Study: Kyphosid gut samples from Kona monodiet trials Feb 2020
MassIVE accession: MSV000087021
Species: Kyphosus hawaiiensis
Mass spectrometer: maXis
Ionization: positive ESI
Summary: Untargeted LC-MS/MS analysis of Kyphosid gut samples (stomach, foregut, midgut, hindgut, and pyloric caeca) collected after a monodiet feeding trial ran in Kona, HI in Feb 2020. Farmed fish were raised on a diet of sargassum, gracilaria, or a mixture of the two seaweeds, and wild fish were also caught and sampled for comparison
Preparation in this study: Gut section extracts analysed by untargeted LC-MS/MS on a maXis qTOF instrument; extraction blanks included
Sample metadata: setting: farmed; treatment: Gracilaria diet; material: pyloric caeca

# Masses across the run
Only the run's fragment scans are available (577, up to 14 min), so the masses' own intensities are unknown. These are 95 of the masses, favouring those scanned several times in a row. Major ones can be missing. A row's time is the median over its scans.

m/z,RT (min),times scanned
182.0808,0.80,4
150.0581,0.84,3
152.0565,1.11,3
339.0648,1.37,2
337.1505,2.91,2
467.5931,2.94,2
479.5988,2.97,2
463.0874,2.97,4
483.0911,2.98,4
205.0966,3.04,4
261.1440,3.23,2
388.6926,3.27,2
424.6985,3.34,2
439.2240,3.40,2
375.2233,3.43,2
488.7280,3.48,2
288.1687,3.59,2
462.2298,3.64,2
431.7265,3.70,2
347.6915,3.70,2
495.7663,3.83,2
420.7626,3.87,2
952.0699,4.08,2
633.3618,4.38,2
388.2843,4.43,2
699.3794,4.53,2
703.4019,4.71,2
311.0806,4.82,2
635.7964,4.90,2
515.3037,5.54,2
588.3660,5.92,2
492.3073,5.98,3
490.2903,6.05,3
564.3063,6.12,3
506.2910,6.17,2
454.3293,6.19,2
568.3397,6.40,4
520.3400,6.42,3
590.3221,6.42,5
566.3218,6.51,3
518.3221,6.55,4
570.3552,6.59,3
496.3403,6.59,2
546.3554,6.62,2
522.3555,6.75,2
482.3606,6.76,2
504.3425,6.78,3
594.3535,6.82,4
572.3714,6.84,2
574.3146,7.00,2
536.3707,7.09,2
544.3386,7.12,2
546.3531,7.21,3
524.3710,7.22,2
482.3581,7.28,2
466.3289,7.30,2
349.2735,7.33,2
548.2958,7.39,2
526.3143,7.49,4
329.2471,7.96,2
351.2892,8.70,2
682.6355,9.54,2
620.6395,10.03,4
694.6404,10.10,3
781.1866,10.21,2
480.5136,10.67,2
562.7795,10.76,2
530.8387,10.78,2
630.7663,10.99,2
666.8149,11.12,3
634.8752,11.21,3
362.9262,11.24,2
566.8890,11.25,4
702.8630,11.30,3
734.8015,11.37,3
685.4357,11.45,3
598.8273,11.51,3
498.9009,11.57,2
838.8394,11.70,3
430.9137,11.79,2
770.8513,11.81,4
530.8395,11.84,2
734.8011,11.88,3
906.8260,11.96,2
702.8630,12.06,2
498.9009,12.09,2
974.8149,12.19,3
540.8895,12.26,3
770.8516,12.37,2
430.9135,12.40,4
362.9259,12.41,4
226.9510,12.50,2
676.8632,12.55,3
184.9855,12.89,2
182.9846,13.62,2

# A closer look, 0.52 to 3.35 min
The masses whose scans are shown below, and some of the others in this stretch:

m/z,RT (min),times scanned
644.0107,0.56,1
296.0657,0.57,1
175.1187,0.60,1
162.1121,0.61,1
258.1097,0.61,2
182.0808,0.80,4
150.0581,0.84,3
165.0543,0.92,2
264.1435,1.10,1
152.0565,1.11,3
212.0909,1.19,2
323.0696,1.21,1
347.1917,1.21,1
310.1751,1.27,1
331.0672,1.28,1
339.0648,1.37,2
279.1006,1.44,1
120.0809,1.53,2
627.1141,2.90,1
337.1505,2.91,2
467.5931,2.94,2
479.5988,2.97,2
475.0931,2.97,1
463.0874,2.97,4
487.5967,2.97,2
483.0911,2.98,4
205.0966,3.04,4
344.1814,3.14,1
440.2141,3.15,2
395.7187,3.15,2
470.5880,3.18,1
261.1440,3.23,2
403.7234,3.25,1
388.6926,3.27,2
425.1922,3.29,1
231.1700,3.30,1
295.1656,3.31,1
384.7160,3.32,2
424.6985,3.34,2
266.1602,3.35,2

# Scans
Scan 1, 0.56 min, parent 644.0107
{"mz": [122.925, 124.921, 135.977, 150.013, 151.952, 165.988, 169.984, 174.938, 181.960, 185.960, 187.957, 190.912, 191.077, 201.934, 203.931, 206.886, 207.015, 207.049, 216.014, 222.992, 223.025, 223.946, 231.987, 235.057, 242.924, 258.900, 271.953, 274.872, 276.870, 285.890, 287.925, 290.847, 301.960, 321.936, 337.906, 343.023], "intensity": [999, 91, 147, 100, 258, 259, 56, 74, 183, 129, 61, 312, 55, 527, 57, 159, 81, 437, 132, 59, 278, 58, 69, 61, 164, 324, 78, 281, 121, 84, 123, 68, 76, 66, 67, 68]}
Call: Likely inorganic or metal-containing ion.

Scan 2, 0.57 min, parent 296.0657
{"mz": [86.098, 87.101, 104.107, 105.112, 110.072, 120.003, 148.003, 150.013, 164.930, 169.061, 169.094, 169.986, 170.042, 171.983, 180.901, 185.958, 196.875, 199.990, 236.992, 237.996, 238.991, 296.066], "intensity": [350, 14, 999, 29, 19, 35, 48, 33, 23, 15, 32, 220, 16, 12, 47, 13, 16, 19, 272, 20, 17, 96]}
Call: Mass differences fit C3H9N to 236.992. Likely Glycero-3-phosphocholine, C[N+](C)(C)CCOP(=O)([O-])OCC(O)CO (C8H20NO6P, [M+K]+).
Possible structures for C8H20NO6P [M+K]+ (probability): Glycero-3-phosphocholine, C[N+](C)(C)CCOP(=O)([O-])OCC(O)CO (0.76) | not listed (0.24)

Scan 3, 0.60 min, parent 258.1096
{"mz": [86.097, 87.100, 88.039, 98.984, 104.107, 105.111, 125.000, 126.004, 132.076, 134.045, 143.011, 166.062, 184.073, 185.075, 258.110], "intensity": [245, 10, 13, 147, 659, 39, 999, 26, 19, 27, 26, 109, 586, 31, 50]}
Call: Comes out with scan 2, and the two masses fit one molecule, C8H20NO6P, as [M+K]+ there and [M+H]+ here. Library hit: Glycero-3-phosphocholine; C8H20NO6P; [M+H]+; C[N+](C)(C)CCOP(=O)([O-])OCC(O)CO. Class: Lipids and lipid-like molecules / Glycerophospholipids.

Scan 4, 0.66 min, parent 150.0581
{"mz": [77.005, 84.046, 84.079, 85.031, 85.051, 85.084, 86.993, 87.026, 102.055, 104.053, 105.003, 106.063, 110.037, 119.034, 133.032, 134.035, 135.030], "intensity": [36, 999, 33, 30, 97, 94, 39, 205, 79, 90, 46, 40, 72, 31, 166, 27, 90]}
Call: Mass differences fit NH3 to 133.032. The ion is C5H12NO2S+. This scan alone may not settle the call.

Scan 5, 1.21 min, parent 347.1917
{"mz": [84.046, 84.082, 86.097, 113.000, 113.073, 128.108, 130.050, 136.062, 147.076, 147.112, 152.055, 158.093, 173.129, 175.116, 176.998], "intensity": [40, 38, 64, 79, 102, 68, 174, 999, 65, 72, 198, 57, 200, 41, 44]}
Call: Tentative composition C14H27N4O6+. This spectrum alone may not be enough to confirm it.

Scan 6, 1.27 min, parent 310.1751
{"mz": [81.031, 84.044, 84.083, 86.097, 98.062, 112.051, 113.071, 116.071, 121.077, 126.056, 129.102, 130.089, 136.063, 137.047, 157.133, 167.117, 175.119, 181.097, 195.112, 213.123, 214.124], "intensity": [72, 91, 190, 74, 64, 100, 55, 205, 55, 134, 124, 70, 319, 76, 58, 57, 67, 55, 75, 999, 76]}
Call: The ion is C15H24N3O4+.

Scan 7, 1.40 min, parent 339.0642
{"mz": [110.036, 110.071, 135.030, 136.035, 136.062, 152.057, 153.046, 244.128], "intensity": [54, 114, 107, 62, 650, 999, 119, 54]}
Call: Fragments with one fitting formula: 136.062 C5H6N5+, 135.030 C5H3N4O+, 110.071 C5H8N3+. Commonly read as 136.062 (protonated adenine), though other structures fit. Formula: undetermined. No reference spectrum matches.

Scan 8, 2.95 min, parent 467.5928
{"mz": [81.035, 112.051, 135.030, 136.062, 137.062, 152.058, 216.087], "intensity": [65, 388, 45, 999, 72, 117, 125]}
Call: Fragments with one fitting formula: 136.062 C5H6N5+, 112.051 C4H6N3O+. Commonly read as 136.062 (protonated adenine), though other structures fit. Formula: undetermined. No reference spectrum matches.

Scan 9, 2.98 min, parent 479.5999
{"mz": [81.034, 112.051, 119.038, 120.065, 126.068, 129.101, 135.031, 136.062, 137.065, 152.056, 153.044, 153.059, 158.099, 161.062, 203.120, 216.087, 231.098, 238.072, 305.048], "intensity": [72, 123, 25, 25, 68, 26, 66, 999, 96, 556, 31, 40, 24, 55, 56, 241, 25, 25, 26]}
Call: Fragments with one fitting formula: 136.062 C5H6N5+, 81.034 C5H5O+. Commonly read as 136.062 (protonated adenine), though other structures fit. Formula: undetermined. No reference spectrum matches.

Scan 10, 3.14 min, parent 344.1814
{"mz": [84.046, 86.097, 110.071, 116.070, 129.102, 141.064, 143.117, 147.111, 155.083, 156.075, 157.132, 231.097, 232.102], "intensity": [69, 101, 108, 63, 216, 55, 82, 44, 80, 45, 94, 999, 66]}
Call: Tentative composition C15H26N3O6+.
Possible structures for C15H25N3O6 [M+H]+ (probability): Ile-Asp-Pro, CCC(C)C(N)C(=O)NC(CC(=O)O)C(=O)N1CCCC1C(=O)O (0.29) | Leu-Asp-Pro, CC(C)CC(N)C(=O)NC(CC(=O)O)C(=O)N1CCCC1C(=O)O (0.18) | Ile-Pro-Asp, CCC(C)C(N)C(=O)N1CCCC1C(=O)NC(CC(=O)O)C(=O)O (0.03) | not listed (0.50)

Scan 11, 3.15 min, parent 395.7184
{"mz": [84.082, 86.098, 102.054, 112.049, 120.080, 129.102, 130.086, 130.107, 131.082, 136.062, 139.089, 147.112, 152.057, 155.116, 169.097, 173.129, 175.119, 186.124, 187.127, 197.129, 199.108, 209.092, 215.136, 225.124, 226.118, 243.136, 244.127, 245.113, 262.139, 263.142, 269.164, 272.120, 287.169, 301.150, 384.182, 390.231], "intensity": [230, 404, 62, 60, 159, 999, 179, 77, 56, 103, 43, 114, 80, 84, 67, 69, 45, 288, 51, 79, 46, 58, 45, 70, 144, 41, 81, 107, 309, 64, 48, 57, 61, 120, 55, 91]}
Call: Fragments with one fitting formula: 173.129 C8H17N2O2+, 169.097 C8H13N2O2+, 136.062 C5H6N5+. Formula: undetermined. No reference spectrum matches.

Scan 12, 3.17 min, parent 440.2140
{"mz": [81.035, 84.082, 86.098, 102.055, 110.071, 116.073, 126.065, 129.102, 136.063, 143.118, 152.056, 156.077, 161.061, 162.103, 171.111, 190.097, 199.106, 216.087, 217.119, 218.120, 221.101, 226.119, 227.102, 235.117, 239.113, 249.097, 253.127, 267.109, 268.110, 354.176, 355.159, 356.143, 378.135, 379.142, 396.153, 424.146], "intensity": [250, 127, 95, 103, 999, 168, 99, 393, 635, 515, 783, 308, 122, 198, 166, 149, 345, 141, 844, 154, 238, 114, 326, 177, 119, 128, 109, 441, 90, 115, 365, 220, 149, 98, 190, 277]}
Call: Fragments with one fitting formula: 156.077 C6H10N3O2+, 143.118 C7H15N2O+, 110.071 C5H8N3+, 102.055 C4H8NO2+. Commonly read as 110.071 (histidine immonium), though other structures fit. Formula: undetermined. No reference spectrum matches.

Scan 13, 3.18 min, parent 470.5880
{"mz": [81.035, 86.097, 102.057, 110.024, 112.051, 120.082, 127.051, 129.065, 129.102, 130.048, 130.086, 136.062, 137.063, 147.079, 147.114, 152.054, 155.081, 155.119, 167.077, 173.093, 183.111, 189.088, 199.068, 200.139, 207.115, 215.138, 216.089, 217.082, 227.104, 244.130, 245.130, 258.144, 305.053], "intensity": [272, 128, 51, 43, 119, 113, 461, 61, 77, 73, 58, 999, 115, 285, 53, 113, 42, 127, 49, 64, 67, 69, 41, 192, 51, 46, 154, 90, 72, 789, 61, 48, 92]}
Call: Fragments with one fitting formula: 155.119 C8H15N2O+, 127.051 C5H7N2O2+, 86.097 C5H12N+. Formula: undetermined. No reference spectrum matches.

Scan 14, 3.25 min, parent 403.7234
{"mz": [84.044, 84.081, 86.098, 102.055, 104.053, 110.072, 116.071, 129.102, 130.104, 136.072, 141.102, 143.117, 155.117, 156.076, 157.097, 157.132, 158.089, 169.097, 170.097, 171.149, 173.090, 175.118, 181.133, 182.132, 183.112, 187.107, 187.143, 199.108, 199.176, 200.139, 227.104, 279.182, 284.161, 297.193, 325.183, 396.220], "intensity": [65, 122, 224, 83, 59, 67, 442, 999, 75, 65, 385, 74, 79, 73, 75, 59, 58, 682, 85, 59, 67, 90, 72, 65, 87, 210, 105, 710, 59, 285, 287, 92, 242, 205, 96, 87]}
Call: Fragments with one fitting formula: 170.097 C12H12N+, 129.102 C6H13N2O+, 116.071 C5H10NO2+, 102.055 C4H8NO2+, 84.081 C5H10N+. Formula: undetermined. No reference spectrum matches.

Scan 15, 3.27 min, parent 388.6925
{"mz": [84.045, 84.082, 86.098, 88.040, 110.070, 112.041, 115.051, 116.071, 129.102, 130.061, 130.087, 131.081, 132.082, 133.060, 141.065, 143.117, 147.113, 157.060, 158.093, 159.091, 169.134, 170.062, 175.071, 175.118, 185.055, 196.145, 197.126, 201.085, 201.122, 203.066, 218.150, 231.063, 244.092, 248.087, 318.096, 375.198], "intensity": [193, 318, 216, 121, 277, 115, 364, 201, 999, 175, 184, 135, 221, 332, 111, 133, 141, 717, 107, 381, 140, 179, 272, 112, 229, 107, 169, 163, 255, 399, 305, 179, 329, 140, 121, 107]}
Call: Fragments with one fitting formula: 157.060 C6H9N2O3+, 132.082 C9H10N+, 116.071 C5H10NO2+, 115.051 C4H7N2O2+, 84.045 C4H6NO+. Commonly read as 84.045 (glutamate or glutamine fragment), though other structures fit. Formula: undetermined. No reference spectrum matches.

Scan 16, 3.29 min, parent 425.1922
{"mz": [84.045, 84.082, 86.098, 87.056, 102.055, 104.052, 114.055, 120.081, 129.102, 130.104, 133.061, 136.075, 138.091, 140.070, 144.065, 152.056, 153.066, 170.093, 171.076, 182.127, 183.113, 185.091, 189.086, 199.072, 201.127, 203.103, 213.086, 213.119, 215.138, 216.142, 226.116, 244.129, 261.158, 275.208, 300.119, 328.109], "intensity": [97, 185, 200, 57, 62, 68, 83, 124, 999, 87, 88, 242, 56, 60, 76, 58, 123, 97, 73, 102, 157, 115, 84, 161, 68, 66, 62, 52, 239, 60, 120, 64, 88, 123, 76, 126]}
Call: Fragments with one fitting formula: 170.093 C7H12N3O2+, 129.102 C6H13N2O+, 120.081 C8H10N+, 114.055 C5H8NO2+, 84.045 C4H6NO+. Candidate ion formulas, none certain: C19H26N6NaO4+, score 0.30. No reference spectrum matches.

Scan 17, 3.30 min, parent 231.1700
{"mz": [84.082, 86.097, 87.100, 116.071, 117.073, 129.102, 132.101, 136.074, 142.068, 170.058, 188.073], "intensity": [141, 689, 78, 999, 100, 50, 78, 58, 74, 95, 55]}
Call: Tentative composition C11H23N2O3+. This spectrum alone may not be enough to confirm it.

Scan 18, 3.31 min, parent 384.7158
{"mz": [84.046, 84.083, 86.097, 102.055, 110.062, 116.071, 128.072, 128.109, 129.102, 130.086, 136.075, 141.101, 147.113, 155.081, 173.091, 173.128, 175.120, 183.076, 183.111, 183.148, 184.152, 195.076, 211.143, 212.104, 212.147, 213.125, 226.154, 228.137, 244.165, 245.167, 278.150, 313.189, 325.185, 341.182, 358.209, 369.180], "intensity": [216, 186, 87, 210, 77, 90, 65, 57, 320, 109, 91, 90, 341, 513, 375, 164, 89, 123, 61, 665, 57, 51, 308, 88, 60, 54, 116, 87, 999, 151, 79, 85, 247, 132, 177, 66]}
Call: Fragments with one fitting formula: 147.113 C6H15N2O2+, 116.071 C5H10NO2+, 102.055 C4H8NO2+. Formula: undetermined. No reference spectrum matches.

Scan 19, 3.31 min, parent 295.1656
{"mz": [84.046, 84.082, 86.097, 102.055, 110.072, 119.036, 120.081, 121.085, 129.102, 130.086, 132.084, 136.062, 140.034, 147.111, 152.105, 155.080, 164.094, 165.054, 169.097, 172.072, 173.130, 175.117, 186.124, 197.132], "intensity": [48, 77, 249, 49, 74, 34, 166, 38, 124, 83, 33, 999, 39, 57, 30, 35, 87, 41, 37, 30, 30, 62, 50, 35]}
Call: The ion is C15H23N2O4+. This scan alone may not settle the call.

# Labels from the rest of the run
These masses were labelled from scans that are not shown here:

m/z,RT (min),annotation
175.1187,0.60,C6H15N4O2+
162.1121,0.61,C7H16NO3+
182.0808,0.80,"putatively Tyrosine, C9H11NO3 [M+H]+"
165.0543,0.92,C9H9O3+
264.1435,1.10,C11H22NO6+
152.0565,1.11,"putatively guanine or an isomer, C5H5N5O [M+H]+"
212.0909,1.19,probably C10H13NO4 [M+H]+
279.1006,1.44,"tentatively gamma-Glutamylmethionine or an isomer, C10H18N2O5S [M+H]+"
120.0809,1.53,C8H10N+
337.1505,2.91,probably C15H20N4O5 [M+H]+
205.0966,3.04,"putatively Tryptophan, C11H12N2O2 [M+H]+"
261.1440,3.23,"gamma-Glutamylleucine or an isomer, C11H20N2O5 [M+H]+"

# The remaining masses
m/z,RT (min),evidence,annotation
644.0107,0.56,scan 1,probably an inorganic or metal-containing ion
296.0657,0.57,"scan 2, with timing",probably [M+K]+ of the molecule that gives 258.1097 (putatively Glycero-3-phosphocholine)
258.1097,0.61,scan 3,"putatively Glycero-3-phosphocholine, C8H20NO6P [M+H]+"
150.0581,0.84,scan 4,probably C5H12NO2S+
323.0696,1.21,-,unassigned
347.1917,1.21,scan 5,tentatively C14H27N4O6+
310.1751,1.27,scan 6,probably C15H24N3O4+
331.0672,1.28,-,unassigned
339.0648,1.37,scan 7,unassigned
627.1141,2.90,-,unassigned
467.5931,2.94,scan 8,unassigned
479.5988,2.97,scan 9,unassigned
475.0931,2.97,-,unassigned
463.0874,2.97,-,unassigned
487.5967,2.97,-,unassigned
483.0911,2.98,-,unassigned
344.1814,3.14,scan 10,tentatively C15H26N3O6+
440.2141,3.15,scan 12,unassigned
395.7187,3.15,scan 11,unassigned
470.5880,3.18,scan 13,unassigned
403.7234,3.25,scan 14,unassigned
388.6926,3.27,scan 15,unassigned
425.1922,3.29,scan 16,unassigned
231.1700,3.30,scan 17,tentatively C11H23N2O3+
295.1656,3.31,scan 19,probably C15H23N2O4+
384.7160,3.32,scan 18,unassigned
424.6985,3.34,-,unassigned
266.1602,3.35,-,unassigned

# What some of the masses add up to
- At 0.61 min, 2 masses probably come from one molecule, putatively Glycero-3-phosphocholine (C8H20NO6P): 258.1097 [M+H]+ and 296.0657 [M+K]+.